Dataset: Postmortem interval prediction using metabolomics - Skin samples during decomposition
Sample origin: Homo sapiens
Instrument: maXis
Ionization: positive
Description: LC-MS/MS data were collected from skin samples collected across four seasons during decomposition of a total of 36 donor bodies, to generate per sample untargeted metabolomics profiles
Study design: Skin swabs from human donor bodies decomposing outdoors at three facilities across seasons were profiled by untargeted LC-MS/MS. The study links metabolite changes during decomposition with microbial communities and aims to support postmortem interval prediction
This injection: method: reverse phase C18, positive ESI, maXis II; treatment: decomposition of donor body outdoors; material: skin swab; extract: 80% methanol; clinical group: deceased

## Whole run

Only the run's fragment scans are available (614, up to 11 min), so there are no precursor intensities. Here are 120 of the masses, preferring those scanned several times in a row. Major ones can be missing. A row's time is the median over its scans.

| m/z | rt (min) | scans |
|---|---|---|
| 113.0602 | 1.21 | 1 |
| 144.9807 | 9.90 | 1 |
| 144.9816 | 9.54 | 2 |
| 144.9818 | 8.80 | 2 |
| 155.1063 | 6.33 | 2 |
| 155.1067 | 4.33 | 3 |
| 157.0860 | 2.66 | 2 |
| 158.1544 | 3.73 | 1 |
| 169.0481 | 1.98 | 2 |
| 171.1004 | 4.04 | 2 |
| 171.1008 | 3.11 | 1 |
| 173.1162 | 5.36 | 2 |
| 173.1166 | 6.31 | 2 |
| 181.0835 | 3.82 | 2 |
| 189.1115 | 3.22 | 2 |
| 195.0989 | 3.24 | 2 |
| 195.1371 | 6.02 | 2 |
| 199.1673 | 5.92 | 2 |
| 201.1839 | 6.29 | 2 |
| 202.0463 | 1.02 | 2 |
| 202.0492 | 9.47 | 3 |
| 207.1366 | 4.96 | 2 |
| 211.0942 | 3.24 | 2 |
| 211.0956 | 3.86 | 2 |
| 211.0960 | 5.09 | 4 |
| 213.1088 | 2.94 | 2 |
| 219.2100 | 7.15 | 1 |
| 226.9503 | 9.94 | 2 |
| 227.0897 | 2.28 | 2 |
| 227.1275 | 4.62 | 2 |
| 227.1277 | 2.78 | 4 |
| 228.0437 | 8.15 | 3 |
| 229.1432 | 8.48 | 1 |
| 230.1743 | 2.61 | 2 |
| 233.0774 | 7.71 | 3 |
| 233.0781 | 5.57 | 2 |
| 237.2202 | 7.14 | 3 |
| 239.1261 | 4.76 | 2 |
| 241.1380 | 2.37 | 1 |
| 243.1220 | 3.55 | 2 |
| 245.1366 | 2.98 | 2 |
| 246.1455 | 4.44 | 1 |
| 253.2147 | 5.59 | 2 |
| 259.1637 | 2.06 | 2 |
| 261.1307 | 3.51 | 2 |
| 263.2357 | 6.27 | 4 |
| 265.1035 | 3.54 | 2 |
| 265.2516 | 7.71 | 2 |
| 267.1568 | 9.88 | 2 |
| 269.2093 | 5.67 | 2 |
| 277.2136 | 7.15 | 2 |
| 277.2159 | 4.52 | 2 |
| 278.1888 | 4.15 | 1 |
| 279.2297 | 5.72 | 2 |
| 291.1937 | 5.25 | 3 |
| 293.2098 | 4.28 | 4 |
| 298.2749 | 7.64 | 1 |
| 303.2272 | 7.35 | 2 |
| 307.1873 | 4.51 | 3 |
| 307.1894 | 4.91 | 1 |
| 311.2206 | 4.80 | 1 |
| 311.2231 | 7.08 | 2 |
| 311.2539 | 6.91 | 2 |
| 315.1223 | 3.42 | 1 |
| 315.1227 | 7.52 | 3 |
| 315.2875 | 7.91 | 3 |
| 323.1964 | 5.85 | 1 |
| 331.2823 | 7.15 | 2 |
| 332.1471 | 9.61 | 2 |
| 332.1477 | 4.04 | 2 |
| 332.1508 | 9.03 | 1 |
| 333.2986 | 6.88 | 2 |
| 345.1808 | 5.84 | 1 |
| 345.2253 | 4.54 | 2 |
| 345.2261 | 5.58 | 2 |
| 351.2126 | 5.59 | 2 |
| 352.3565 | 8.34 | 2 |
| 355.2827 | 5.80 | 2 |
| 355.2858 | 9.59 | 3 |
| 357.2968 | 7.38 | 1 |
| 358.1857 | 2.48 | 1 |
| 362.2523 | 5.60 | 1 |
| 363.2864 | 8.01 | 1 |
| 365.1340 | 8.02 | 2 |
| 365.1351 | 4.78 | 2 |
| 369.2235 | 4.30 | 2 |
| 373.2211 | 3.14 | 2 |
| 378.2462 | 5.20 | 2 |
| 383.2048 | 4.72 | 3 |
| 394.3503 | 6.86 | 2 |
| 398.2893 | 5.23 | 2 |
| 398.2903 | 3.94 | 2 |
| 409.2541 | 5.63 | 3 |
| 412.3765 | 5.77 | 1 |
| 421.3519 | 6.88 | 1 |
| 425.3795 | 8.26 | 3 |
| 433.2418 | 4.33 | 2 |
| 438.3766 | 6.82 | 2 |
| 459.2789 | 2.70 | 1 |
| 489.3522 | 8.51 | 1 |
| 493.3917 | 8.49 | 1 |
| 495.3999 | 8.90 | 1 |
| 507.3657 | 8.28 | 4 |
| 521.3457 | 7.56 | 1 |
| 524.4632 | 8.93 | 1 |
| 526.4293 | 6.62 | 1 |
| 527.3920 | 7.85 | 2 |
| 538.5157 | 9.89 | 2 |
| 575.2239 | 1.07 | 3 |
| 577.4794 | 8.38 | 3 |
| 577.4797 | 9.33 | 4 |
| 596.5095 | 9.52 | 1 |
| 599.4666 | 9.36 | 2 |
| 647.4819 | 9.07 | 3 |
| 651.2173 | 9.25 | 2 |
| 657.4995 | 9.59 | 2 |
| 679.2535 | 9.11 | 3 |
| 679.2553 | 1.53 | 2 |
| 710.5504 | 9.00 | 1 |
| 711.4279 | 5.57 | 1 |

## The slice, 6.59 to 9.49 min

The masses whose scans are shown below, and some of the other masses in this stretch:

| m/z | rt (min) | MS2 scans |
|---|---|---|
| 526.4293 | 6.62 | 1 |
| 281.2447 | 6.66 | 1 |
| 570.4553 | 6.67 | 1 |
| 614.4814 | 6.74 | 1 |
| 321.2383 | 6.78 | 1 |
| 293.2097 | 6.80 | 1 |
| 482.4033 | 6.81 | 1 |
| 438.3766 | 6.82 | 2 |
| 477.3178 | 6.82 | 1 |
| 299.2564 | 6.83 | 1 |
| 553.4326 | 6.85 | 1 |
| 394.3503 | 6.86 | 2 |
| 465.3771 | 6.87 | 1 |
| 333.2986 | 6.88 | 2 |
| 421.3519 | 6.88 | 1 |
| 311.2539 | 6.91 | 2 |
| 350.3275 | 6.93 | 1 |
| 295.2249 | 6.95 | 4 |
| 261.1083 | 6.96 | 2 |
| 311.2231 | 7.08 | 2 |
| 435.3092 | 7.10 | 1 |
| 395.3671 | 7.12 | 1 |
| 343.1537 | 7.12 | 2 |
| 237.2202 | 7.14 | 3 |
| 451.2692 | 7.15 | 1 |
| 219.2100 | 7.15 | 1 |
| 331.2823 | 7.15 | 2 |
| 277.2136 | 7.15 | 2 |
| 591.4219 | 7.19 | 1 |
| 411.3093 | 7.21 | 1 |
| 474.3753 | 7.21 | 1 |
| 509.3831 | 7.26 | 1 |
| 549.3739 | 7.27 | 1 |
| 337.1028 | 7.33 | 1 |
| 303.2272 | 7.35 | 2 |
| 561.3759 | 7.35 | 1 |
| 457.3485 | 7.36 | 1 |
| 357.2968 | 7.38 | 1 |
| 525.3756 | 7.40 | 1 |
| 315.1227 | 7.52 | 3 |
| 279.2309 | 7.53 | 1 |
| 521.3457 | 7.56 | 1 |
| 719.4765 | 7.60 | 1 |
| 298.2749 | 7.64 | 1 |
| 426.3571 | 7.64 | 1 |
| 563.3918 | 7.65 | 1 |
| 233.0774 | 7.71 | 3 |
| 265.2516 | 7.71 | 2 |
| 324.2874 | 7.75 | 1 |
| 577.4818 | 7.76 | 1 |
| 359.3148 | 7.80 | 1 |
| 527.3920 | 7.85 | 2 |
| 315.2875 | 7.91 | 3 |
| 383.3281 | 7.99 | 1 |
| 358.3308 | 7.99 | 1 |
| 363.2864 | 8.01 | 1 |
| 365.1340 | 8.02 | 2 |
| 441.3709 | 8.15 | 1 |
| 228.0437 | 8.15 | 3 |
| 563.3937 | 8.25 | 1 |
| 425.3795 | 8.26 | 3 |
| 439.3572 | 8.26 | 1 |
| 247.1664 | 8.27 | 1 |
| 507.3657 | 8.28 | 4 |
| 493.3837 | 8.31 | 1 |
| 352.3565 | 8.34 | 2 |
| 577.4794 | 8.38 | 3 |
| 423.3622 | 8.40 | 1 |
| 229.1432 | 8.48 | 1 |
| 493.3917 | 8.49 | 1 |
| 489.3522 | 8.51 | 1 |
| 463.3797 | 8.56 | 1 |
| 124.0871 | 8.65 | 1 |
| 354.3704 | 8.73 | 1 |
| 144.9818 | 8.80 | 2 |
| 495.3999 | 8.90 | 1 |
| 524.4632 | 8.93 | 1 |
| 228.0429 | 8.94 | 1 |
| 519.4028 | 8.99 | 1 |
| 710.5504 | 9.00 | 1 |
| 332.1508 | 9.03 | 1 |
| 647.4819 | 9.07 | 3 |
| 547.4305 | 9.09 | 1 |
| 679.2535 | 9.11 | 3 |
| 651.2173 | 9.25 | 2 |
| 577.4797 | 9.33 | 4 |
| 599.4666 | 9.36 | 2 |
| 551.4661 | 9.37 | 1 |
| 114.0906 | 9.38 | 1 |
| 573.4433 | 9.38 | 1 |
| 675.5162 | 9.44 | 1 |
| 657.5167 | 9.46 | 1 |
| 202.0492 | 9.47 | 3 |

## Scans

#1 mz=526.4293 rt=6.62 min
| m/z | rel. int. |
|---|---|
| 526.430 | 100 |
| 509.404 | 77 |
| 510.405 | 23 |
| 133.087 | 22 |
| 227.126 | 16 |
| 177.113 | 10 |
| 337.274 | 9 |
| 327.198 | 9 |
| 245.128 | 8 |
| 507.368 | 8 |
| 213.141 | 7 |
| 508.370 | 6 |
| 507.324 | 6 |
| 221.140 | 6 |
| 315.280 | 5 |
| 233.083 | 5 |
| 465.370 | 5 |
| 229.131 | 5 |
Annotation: Likely formula C27H56O8 ([M+NH4]+, ion C27H60NO8+). Likely class: Organooxygen compounds. This scan alone may not settle the call.
Chance of each structure for C27H56O8 [M+NH4]+:
18% CCCCCCCCCCCCCOCCOCCOCCOCCOCCOCCOCCO
13% CC(C)CCCCCCCCCCOCCOCCOCCOCCOCCOCCOCCO
69% none of these
Peak formulas, by exact mass:
526.430 precursor
509.404 C27H57O8+ loss of NH3
327.198 C14H31O8+
227.126 C12H19O4+

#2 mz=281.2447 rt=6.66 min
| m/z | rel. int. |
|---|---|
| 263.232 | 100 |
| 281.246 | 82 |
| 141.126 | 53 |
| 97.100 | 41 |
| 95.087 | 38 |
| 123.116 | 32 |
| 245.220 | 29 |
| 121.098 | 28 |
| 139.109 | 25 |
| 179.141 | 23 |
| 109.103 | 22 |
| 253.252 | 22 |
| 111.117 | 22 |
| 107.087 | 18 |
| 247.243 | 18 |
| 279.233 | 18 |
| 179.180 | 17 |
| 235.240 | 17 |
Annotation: Ion formula probably C18H33O2+.

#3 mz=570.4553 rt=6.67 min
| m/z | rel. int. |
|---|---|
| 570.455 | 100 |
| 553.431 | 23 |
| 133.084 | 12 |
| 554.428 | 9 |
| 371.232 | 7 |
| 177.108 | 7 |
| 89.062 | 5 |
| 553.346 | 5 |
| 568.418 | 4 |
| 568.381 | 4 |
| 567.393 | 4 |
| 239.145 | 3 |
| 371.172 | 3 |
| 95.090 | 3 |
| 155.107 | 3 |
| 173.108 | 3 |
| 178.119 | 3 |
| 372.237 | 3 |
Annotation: Ion formula probably C29H64NO9+. Another ion of the same compound would help confirm this.
Peak formulas, by exact mass:
570.455 precursor
554.428 C28H60NO9+ loss of CH4
553.431 C29H61O9+ loss of NH3
239.145 C17H19O+
155.107 C9H15O2+
133.084 C6H13O3+

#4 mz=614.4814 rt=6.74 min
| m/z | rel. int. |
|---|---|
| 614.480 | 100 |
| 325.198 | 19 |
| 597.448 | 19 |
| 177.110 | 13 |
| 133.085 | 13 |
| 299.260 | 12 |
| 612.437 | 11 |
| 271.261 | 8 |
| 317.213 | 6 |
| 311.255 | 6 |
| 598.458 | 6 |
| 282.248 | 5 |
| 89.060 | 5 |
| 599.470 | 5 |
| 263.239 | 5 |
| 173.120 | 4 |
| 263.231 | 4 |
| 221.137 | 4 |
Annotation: Ion formula probably C31H68NO10+.
Peak formulas, by exact mass:
614.480 precursor
598.458 C30H64NO10+ loss of CH4
317.213 C20H29O3+
311.255 C19H35O3+
299.260 C18H35O3+
271.261 C17H35O2+
263.239 C18H31O+
221.137 C10H21O5+
177.110 C8H17O4+
133.085 C6H13O3+
89.060 C4H9O2+

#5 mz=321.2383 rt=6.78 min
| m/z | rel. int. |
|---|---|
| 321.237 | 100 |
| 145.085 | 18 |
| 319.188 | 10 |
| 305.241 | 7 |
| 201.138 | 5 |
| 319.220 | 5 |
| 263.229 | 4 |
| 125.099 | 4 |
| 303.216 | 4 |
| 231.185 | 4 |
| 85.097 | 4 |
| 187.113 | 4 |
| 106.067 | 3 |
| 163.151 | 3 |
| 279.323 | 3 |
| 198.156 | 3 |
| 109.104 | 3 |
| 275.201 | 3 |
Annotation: Ion formula probably C18H34NaO3+. Another ion of the same compound would help confirm this.

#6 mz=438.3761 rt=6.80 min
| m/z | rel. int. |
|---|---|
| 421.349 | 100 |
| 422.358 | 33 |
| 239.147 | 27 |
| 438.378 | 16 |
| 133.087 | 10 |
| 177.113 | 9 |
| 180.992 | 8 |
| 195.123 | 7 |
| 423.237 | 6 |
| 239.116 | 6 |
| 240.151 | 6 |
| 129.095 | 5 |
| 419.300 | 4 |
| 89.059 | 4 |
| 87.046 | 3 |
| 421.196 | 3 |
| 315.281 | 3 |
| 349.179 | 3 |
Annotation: Likely formula C23H48O6 ([M+NH4]+, ion C23H52NO6+). Likely class: Organooxygen compounds.
Chance of each structure for C23H48O6 [M+NH4]+:
37% 2-[2-[2-[2-(2-tridecoxyethoxy)ethoxy]ethoxy]ethoxy]ethanol, CCCCCCCCCCCCCOCCOCCOCCOCCOCCO
3% CCCCCCCCCCC(C)COCCOCCOCCOCCOCCO (in silico)
60% none of these
Peak formulas, by exact mass:
438.378 precursor
421.349 C23H49O6+ loss of NH3
239.147 C10H23O6+
195.123 C8H19O5+

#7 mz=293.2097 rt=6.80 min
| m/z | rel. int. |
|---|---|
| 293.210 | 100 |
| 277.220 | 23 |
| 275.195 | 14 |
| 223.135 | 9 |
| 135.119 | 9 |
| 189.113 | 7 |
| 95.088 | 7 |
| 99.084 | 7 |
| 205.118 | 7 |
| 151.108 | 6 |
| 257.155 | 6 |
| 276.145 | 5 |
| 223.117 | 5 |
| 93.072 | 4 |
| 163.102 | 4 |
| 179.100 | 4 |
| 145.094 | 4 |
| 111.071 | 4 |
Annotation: Composition C18H29O3+; not identified further. This scan alone may not settle the call.

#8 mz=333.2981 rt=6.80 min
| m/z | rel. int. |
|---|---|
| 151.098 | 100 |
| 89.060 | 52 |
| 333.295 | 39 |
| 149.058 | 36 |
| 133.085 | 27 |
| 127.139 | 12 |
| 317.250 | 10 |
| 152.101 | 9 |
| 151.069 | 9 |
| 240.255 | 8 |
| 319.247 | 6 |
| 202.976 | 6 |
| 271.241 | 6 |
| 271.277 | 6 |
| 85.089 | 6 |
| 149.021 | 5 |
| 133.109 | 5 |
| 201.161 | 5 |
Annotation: Likely formula C19H40O4 ([M+H]+, ion C19H41O4+). Likely class: Organooxygen compounds.
Chance of each structure for C19H40O4 [M+H]+:
40% 2-[2-(2-tridecoxyethoxy)ethoxy]ethanol, CCCCCCCCCCCCCOCCOCCOCCO
4% 2-[2-[2-(2-pentyloctoxy)ethoxy]ethoxy]ethanol, CCCCCCC(CCCCC)COCCOCCOCCO
3% 2-[2-(2-tridecan-6-yloxyethoxy)ethoxy]ethanol, CCCCCCCC(CCCCC)OCCOCCOCCO
53% none of these
Peak formulas, by exact mass:
151.098 C6H15O4+

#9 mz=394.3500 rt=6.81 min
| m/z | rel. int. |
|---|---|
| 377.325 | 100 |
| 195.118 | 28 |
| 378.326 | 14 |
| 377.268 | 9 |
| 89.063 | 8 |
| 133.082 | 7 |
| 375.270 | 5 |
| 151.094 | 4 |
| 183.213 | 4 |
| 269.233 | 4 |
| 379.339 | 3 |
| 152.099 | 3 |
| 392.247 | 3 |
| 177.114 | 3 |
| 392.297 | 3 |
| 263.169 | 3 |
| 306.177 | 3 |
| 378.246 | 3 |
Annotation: Likely formula C21H44O5 ([M+NH4]+, ion C21H48NO5+). Likely class: Organooxygen compounds. This scan alone may not settle the call.
Chance of each structure for C21H44O5 [M+NH4]+:
21% 2-[2-[2-(2-tridecoxyethoxy)ethoxy]ethoxy]ethanol, CCCCCCCCCCCCCOCCOCCOCCOCCO
9% 2-[2-[2-[2-(11-methyldodecoxy)ethoxy]ethoxy]ethoxy]ethanol, CC(C)CCCCCCCCCCOCCOCCOCCOCCO
3% CCCCCCCCCC(C)CCOCCOCCOCCOCCO (in silico)
67% none of these
Peak formulas, by exact mass:
377.325 C21H45O5+ loss of NH3

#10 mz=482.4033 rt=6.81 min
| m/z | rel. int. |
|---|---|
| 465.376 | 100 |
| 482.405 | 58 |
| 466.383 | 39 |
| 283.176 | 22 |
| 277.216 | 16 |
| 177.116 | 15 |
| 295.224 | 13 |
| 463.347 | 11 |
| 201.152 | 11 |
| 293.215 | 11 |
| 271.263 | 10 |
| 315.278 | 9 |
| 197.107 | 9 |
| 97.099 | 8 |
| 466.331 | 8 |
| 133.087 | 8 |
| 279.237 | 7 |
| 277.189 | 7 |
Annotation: Ion formula probably C25H56NO7+. Another ion of the same compound would help confirm this.
Peak formulas, by exact mass:
482.405 precursor
465.376 C25H53O7+ loss of NH3
283.176 C12H27O7+
97.099 C7H13+

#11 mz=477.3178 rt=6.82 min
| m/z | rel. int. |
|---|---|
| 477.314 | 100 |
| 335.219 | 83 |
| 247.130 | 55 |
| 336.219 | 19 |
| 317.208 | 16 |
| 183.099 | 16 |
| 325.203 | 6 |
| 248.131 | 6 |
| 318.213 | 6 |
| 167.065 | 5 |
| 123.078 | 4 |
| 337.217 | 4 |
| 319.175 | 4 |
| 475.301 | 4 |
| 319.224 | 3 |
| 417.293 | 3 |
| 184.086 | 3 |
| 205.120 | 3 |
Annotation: Not annotated.

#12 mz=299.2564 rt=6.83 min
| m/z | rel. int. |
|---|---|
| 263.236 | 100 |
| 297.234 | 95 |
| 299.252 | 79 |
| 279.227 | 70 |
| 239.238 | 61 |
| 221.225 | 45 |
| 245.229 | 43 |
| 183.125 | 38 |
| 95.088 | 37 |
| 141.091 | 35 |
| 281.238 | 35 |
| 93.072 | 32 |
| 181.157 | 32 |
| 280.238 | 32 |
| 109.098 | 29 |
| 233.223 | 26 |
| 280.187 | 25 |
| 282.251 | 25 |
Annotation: Neutral losses: 2 H2O to 263.236, C2H4O2 to 239.238. By mass alone: 93.072 C7H9+.

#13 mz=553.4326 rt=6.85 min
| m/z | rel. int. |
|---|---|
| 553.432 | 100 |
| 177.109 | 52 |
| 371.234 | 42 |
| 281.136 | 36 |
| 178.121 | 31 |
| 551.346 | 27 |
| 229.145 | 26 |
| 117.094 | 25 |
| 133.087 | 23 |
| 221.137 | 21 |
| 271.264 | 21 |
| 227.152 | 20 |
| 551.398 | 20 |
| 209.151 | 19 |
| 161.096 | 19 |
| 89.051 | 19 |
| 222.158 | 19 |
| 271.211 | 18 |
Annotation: Ion formula probably C29H61O9+. This scan alone may not settle the call. Some main peaks are unassigned, so the spectrum may be mixed.

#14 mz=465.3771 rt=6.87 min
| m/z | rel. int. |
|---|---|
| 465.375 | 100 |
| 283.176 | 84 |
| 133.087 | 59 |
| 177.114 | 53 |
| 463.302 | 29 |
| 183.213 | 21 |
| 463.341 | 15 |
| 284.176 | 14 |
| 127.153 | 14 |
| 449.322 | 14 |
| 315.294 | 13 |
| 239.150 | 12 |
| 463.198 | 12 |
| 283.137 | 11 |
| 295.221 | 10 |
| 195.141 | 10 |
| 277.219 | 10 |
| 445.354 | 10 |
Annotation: Ion formula probably C25H53O7+.
Chance of each structure for C25H52O7 [M+H]+:
20% CCCCCCCCCCCCCOCCOCCOCCOCCOCCOCCO
6% CCCCCCCCC(CCCC)OCCOCCOCCOCCOCCOCCO
6% CCCCCCCOCCOCCOCCOCCOCCOCCOCCCCCC
5% CCCCCCCC(CCCCC)OCCOCCOCCOCCOCCOCCO
5% CCCCCCCCOCCOCCOCCOCCOCCOCCOCCCCC
58% none of these
Peak formulas, by exact mass:
465.375 precursor
283.176 C12H27O7+
239.150 C10H23O6+
183.213 C13H27+

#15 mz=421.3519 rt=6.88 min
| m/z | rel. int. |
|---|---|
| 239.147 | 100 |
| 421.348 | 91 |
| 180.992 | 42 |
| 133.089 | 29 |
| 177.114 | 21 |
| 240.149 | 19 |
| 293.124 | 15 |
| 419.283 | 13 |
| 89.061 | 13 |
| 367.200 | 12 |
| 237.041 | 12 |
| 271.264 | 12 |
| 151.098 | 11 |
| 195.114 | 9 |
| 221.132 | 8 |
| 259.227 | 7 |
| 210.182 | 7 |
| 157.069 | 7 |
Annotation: Elutes with scan 6, and the two masses fit one molecule, C23H48O6, as [M+NH4]+ there and [M+H]+ here. The ion is then C23H49O6+.
Chance of each structure for C23H48O6 [M+H]+:
26% 2-[2-[2-[2-(2-tridecoxyethoxy)ethoxy]ethoxy]ethoxy]ethanol, CCCCCCCCCCCCCOCCOCCOCCOCCOCCO
7% CCCCCCCCOCCOCCOCCOCCOCCOCCCCC
6% CCCCCCCOCCOCCOCCOCCOCCOCCCCCC
3% CCCCCCCC(CCCCC)OCCOCCOCCOCCOCCO
3% CCCCCCCCC(CCCC)OCCOCCOCCOCCOCCO
55% none of these
Peak formulas, by exact mass:
421.348 precursor
271.264 C17H35O2+
259.227 C15H31O3+
239.147 C10H23O6+
151.098 C6H15O4+

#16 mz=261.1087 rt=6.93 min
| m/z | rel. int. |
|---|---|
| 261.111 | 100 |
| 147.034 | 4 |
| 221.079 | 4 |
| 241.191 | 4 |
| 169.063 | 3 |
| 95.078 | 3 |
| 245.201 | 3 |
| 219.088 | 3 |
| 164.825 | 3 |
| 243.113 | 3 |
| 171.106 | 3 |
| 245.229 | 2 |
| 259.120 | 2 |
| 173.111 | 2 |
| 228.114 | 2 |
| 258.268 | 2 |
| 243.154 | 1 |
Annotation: Ion formula probably C13H18NaO4+. Another ion of the same compound would help confirm this.

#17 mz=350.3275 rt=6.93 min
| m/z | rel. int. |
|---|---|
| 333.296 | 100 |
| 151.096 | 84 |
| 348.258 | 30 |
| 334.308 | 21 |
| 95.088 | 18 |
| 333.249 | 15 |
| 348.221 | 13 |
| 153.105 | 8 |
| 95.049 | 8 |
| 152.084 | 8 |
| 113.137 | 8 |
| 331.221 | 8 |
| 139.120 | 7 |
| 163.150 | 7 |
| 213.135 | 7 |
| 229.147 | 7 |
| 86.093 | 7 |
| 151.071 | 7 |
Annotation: Comes out with scan 8, and the two masses fit one molecule, C19H40O4, as [M+H]+ there and [M+NH4]+ here. That would make the ion C19H44NO4+.

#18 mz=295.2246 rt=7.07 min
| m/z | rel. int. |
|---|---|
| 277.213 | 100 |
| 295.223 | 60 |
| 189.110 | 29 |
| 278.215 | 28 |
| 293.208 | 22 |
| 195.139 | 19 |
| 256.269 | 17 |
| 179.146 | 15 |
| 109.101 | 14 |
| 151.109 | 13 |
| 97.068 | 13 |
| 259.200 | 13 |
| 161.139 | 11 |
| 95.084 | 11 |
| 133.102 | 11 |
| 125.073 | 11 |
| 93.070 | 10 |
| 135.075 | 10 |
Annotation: By mass alone: 133.102 C10H13+.

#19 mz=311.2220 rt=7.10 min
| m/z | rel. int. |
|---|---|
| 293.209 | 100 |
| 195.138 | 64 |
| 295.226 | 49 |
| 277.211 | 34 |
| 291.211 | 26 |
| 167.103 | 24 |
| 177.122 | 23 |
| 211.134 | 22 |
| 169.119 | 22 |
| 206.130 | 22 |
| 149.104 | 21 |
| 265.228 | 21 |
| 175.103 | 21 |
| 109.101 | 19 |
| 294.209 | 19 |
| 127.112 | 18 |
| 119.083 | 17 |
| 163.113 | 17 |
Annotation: No annotation.

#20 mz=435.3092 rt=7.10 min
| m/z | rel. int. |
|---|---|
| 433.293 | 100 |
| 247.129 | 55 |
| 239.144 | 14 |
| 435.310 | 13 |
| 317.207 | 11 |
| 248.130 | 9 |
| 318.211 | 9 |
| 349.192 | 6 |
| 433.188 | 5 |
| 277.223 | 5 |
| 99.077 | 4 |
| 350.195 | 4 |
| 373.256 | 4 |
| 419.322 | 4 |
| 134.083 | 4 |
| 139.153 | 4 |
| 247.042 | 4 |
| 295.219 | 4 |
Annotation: Ion formula probably C24H44NaO5+. Another ion of the same compound would help confirm this.

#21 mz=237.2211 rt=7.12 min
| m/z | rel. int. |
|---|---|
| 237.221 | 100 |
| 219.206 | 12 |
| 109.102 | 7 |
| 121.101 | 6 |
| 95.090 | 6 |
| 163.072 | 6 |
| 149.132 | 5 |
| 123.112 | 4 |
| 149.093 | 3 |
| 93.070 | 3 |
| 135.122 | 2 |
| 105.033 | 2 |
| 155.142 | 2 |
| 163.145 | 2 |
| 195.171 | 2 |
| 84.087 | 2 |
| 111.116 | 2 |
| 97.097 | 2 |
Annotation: Composition C16H29O+; not identified further.

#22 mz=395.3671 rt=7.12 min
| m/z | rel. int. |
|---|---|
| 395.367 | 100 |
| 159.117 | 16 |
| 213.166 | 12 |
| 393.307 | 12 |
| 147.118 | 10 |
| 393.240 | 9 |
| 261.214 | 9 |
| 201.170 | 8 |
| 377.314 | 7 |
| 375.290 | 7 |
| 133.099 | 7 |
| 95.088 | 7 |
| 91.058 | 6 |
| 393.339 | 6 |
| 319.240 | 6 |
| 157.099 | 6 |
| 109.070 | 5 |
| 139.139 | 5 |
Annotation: Ion formula probably C29H47+. This scan alone may not settle the call.

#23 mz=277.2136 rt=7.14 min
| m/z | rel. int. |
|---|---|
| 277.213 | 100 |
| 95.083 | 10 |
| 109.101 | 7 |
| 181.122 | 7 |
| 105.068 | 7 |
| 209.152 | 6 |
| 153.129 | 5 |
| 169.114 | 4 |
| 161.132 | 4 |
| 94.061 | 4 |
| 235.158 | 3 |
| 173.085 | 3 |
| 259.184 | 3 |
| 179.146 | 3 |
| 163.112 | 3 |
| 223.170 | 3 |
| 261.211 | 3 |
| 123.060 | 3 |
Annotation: Neutral losses: C5H8 to 209.152.

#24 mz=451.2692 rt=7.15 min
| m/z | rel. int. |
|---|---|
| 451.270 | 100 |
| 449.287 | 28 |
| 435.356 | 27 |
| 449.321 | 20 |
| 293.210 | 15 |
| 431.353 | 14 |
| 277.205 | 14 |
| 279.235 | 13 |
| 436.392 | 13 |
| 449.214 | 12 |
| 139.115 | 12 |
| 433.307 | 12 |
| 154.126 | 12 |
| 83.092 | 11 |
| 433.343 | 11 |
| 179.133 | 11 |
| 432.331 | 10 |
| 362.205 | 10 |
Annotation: Ion formula probably C23H40NaO7+. Another ion of the same compound would help confirm this. Some main peaks are unassigned, so the spectrum may be mixed.

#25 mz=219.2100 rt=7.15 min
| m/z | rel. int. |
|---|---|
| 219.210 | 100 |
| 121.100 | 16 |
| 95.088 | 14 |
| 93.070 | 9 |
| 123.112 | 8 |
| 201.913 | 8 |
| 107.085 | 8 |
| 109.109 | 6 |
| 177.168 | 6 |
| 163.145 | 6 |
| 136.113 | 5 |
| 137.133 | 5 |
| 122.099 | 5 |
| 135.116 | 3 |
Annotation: Ion formula probably C16H27+.

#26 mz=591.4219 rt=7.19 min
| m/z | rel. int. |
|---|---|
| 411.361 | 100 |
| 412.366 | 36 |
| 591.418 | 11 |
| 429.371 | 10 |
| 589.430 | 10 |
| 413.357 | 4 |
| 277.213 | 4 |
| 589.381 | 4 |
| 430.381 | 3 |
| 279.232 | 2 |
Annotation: Likely formula C35H58O7 ([M+H]+, ion C35H59O7+).
Chance of each structure for C35H58O7 [M+H]+:
47% CCC(CCC(C)C1CCC2C3C(=O)C=C4CC(OC5OC(CO)C(O)C(O)C5O)CCC4(C)C3CCC12C)C(C)C
53% none of these
Peak formulas, by exact mass:
429.371 C29H49O2+
411.361 C29H47O+

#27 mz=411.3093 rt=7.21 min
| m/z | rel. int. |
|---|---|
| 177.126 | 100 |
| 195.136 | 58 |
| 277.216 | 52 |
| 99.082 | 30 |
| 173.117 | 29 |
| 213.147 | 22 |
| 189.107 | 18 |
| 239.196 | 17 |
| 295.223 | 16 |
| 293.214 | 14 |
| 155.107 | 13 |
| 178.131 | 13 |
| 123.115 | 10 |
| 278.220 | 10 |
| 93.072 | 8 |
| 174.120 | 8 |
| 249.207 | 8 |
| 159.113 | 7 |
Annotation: Ion formula probably C24H43O5+.
Peak formulas, by exact mass:
293.214 C18H29O3+
277.216 C18H29O2+
249.207 C13H29O4+
213.147 C12H21O3+
195.136 C12H19O2+
177.126 C12H17O+
173.117 C9H17O3+
155.107 C9H15O2+
123.115 C9H15+
99.082 C6H11O+

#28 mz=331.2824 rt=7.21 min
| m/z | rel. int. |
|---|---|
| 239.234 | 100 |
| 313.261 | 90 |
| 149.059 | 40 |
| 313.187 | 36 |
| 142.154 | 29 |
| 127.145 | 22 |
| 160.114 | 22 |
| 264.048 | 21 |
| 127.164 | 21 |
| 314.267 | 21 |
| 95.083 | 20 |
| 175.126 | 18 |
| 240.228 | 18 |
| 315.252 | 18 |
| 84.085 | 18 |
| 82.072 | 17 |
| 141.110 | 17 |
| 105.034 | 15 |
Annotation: Composition C19H39O4+; not identified further. This scan alone may not settle the call. Some main peaks are unassigned, so the spectrum may be mixed.

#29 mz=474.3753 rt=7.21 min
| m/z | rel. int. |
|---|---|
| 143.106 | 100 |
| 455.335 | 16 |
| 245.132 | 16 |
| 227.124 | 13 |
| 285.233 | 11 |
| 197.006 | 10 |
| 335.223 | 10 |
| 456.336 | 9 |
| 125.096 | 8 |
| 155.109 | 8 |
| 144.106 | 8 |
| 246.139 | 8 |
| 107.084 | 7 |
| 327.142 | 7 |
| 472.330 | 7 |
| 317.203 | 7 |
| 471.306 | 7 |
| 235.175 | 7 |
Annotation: Ion formula probably C26H52NO6+. Another ion of the same compound would help confirm this.
Peak formulas, by exact mass:
143.106 C8H15O2+
125.096 C8H13O+
107.084 C8H11+

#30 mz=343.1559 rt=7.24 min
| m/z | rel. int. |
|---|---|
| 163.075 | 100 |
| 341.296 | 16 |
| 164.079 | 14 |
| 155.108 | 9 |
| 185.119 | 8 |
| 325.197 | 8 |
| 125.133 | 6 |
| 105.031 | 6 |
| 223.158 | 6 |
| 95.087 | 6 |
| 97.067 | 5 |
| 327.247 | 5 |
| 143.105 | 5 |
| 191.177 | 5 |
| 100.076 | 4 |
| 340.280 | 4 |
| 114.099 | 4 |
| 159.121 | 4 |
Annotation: Likely Di(propylene glycol) dibenzoate, CC(COCC(C)OC(=O)c1ccccc1)OC(=O)c1ccccc1 (C20H22O5, [M+H]+).
Chance of each structure for C20H22O5 [M+H]+:
81% Di(propylene glycol) dibenzoate, CC(COCC(C)OC(=O)c1ccccc1)OC(=O)c1ccccc1
19% none of these
Peak formulas, by exact mass:
185.119 C10H17O3+
163.075 C10H11O2+ (*CC(C)OC(=O)c1ccccc1)
155.108 C9H15O2+
125.133 C9H17+
97.067 C6H9O+
95.087 C7H11+

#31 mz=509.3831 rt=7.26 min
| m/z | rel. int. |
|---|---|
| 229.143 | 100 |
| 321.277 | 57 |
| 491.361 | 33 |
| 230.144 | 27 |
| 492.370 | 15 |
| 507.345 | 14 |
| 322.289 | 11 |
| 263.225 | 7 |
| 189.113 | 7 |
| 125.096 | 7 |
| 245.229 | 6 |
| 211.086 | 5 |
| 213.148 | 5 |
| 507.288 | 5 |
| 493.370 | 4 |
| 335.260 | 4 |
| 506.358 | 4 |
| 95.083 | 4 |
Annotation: Likely formula C30H52O6 ([M+H]+, ion C30H53O6+). Likely class: Fatty Acyls. This scan alone may not settle the call.
Peak formulas, by exact mass:
335.260 C21H35O3+
321.277 C21H37O2+
245.229 C18H29+
229.143 C12H21O4+
213.148 C12H21O3+
189.113 C9H17O4+
125.096 C8H13O+

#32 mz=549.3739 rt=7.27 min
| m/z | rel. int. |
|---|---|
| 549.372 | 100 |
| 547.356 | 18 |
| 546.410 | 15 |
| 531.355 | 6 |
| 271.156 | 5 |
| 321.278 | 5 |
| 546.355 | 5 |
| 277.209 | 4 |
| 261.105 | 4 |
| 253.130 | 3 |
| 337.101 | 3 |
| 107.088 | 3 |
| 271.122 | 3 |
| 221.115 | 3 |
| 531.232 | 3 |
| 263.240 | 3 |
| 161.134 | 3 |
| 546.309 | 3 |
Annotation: Unassigned.

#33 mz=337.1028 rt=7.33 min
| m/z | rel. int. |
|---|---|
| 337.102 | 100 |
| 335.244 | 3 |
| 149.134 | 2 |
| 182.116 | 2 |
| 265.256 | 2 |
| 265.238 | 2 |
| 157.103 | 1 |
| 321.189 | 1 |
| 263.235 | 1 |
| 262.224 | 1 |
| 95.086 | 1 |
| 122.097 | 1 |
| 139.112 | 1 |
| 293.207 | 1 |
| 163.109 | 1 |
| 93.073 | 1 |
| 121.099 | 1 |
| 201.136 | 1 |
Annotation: Ion formula probably C18H18NaO5+. Another ion of the same compound would help confirm this.

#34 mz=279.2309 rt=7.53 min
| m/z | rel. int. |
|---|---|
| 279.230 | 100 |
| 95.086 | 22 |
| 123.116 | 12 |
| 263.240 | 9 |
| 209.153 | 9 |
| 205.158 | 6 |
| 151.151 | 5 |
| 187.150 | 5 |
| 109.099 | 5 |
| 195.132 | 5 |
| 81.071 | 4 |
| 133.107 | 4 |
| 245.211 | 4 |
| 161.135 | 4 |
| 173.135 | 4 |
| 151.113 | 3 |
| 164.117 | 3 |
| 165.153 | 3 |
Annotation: Composition C18H31O2+; not identified further.
Peak formulas, by exact mass:
279.230 precursor
209.153 C13H21O2+ loss of C5H10
205.158 C14H21O+ loss of C4H10O
151.113 C10H15O+
123.116 C9H15+
95.086 C7H11+
81.071 C6H9+

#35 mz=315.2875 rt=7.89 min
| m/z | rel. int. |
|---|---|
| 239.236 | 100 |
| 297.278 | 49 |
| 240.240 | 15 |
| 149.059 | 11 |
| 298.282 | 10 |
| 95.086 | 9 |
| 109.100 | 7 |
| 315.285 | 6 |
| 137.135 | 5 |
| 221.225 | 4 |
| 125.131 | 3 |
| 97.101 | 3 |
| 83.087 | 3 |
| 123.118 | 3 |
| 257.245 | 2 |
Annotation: Level 3: related to the [M+H]+ ion of Ceratodictyol, CCCCCCCCCCC(O)C=CCCCOCC(O)CO, with -O (-15.9949 Da). 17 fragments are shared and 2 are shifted. That gives C19H38O3 ([M+H]+). Most simply one oxygen fewer (a deoxy form), position undetermined. The link is tentative.
Peak formulas, by exact mass:
297.278 C19H37O2+ loss of H2O
257.245 C16H33O2+ loss of C3H6O
239.236 C16H31O+ loss of C3H8O2
221.225 C16H29+
125.131 C9H17+
123.118 C9H15+
109.100 C8H13+
97.101 C7H13+
95.086 C7H11+
83.087 C6H11+

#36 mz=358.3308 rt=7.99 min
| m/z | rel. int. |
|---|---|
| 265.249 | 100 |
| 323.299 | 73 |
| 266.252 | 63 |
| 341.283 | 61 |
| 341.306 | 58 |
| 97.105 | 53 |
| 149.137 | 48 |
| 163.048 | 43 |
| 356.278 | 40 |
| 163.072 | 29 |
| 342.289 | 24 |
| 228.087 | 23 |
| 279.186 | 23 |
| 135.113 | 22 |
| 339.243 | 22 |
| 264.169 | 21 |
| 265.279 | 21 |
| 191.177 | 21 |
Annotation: Ion formula probably C21H44NO3+. Some main peaks are unassigned, so the spectrum may be mixed.

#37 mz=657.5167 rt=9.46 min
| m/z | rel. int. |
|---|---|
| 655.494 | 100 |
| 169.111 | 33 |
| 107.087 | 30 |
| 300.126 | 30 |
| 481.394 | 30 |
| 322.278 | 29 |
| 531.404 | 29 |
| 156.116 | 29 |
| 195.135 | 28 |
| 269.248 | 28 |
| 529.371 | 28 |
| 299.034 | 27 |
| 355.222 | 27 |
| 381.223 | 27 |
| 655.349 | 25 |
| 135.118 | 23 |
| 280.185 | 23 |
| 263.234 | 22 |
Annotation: By mass alone: 135.118 C10H15+, 107.087 C8H11+.

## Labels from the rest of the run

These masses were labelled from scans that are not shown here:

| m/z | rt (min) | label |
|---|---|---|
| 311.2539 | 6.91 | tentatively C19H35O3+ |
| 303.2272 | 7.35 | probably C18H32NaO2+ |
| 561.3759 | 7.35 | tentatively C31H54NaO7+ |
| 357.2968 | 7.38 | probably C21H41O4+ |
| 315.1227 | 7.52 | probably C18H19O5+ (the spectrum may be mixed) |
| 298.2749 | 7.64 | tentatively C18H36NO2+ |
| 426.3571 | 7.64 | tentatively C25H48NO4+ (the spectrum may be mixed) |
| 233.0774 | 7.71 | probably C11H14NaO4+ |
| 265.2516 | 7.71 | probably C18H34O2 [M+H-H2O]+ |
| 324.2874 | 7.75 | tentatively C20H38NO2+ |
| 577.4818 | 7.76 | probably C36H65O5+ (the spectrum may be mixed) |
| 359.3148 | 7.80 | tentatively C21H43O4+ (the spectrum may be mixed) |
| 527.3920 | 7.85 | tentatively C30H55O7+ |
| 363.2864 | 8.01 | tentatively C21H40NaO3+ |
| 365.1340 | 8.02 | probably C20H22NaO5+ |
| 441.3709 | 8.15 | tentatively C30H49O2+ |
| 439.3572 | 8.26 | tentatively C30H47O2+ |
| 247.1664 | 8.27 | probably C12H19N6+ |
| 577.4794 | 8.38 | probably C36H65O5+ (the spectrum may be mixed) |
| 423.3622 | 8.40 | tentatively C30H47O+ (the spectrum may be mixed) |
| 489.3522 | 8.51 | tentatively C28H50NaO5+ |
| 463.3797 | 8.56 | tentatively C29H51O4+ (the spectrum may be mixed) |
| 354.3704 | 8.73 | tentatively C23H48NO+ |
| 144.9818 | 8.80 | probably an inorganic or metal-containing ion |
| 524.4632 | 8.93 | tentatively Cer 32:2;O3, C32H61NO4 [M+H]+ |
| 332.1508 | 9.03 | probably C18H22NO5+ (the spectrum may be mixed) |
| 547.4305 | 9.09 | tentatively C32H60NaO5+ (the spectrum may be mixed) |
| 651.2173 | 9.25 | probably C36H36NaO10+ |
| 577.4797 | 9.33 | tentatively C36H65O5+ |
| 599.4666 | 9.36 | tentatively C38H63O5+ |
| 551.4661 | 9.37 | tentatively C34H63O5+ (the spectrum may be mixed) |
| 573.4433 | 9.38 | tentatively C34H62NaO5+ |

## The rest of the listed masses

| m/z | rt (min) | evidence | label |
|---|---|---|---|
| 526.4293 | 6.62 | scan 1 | probably C27H56O8 [M+NH4]+, in a PEG-type series, so probably a contaminant |
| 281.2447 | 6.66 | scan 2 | tentatively C18H33O2+ |
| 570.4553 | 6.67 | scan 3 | tentatively C29H64NO9+, in a PEG-type series, so probably a contaminant |
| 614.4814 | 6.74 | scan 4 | tentatively C31H68NO10+, in a PEG-type series, so probably a contaminant |
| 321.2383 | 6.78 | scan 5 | tentatively C18H34NaO3+ |
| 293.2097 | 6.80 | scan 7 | probably C18H29O3+ |
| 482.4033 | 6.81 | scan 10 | tentatively C25H56NO7+, in a PEG-type series, so probably a contaminant |
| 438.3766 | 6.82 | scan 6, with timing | probably [M+NH4]+ of the molecule that gives 421.3519 (C23H48O6) |
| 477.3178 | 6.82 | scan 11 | unlabelled |
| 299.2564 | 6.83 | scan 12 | unlabelled |
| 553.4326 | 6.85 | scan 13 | tentatively C29H61O9+ (the spectrum may be mixed) |
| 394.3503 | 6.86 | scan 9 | probably C21H44O5 [M+NH4]+, in a PEG-type series, so probably a contaminant |
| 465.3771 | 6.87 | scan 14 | tentatively C25H53O7+ |
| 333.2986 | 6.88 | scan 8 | probably C19H40O4 [M+H]+ |
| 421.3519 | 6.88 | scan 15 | probably C23H48O6 [M+H]+ |
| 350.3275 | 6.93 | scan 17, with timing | probably [M+NH4]+ of the molecule that gives 333.2986 (C19H40O4) |
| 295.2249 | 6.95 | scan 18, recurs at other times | unlabelled (perhaps background, or a peak's tail) |
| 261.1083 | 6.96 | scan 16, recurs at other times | tentatively C13H18NaO4+ (perhaps background, or a peak's tail) |
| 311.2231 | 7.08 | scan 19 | unlabelled |
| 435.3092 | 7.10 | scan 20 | tentatively C24H44NaO5+ |
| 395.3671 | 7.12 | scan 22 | tentatively C29H47+ |
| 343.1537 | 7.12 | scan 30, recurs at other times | likely Di(propylene glycol) dibenzoate, C20H22O5 [M+H]+, usually a lab contaminant (perhaps background, or a peak's tail) |
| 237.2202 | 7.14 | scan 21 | probably C16H29O+ |
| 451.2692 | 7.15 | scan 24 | tentatively C23H40NaO7+ (the spectrum may be mixed) |
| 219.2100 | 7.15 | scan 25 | tentatively C16H27+ |
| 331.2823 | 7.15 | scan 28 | probably C19H39O4+ (the spectrum may be mixed) |
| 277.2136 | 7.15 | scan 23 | unlabelled |
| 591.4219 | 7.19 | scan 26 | probably C35H58O7 [M+H]+ |
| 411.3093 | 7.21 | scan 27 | tentatively C24H43O5+ |
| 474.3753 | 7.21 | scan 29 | tentatively C26H52NO6+ |
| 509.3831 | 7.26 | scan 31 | probably C30H52O6 [M+H]+ |
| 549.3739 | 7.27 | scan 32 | unlabelled |
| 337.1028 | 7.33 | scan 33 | tentatively C18H18NaO5+ |
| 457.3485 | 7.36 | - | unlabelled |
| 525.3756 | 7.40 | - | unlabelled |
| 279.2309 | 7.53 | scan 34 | C18H31O2+ |
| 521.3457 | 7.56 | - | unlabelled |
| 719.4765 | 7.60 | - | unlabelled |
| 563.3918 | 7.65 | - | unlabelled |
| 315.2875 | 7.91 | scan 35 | probably C19H38O3 [M+H]+ |
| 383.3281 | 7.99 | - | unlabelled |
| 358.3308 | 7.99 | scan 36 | tentatively C21H44NO3+ (the spectrum may be mixed) |
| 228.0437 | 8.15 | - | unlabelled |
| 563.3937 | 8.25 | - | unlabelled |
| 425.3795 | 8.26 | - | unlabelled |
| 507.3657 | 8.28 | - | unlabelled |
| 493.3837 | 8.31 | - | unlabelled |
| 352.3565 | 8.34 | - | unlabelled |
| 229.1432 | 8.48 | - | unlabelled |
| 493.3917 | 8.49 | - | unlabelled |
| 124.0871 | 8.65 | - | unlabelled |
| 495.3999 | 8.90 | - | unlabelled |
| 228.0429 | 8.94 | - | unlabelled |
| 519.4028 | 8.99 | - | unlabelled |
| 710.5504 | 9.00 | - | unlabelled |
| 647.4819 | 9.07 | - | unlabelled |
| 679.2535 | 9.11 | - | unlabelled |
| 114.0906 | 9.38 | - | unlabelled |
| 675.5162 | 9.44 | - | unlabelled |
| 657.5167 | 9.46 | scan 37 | unlabelled |
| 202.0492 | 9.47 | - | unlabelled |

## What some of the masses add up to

- At 6.88 min, 2 masses probably come from one molecule, C19H40O4: 333.2986 [M+H]+ and 350.3275 [M+NH4]+.
- At 6.88 min, 2 masses probably come from one molecule, C23H48O6: 421.3519 [M+H]+ and 438.3766 [M+NH4]+.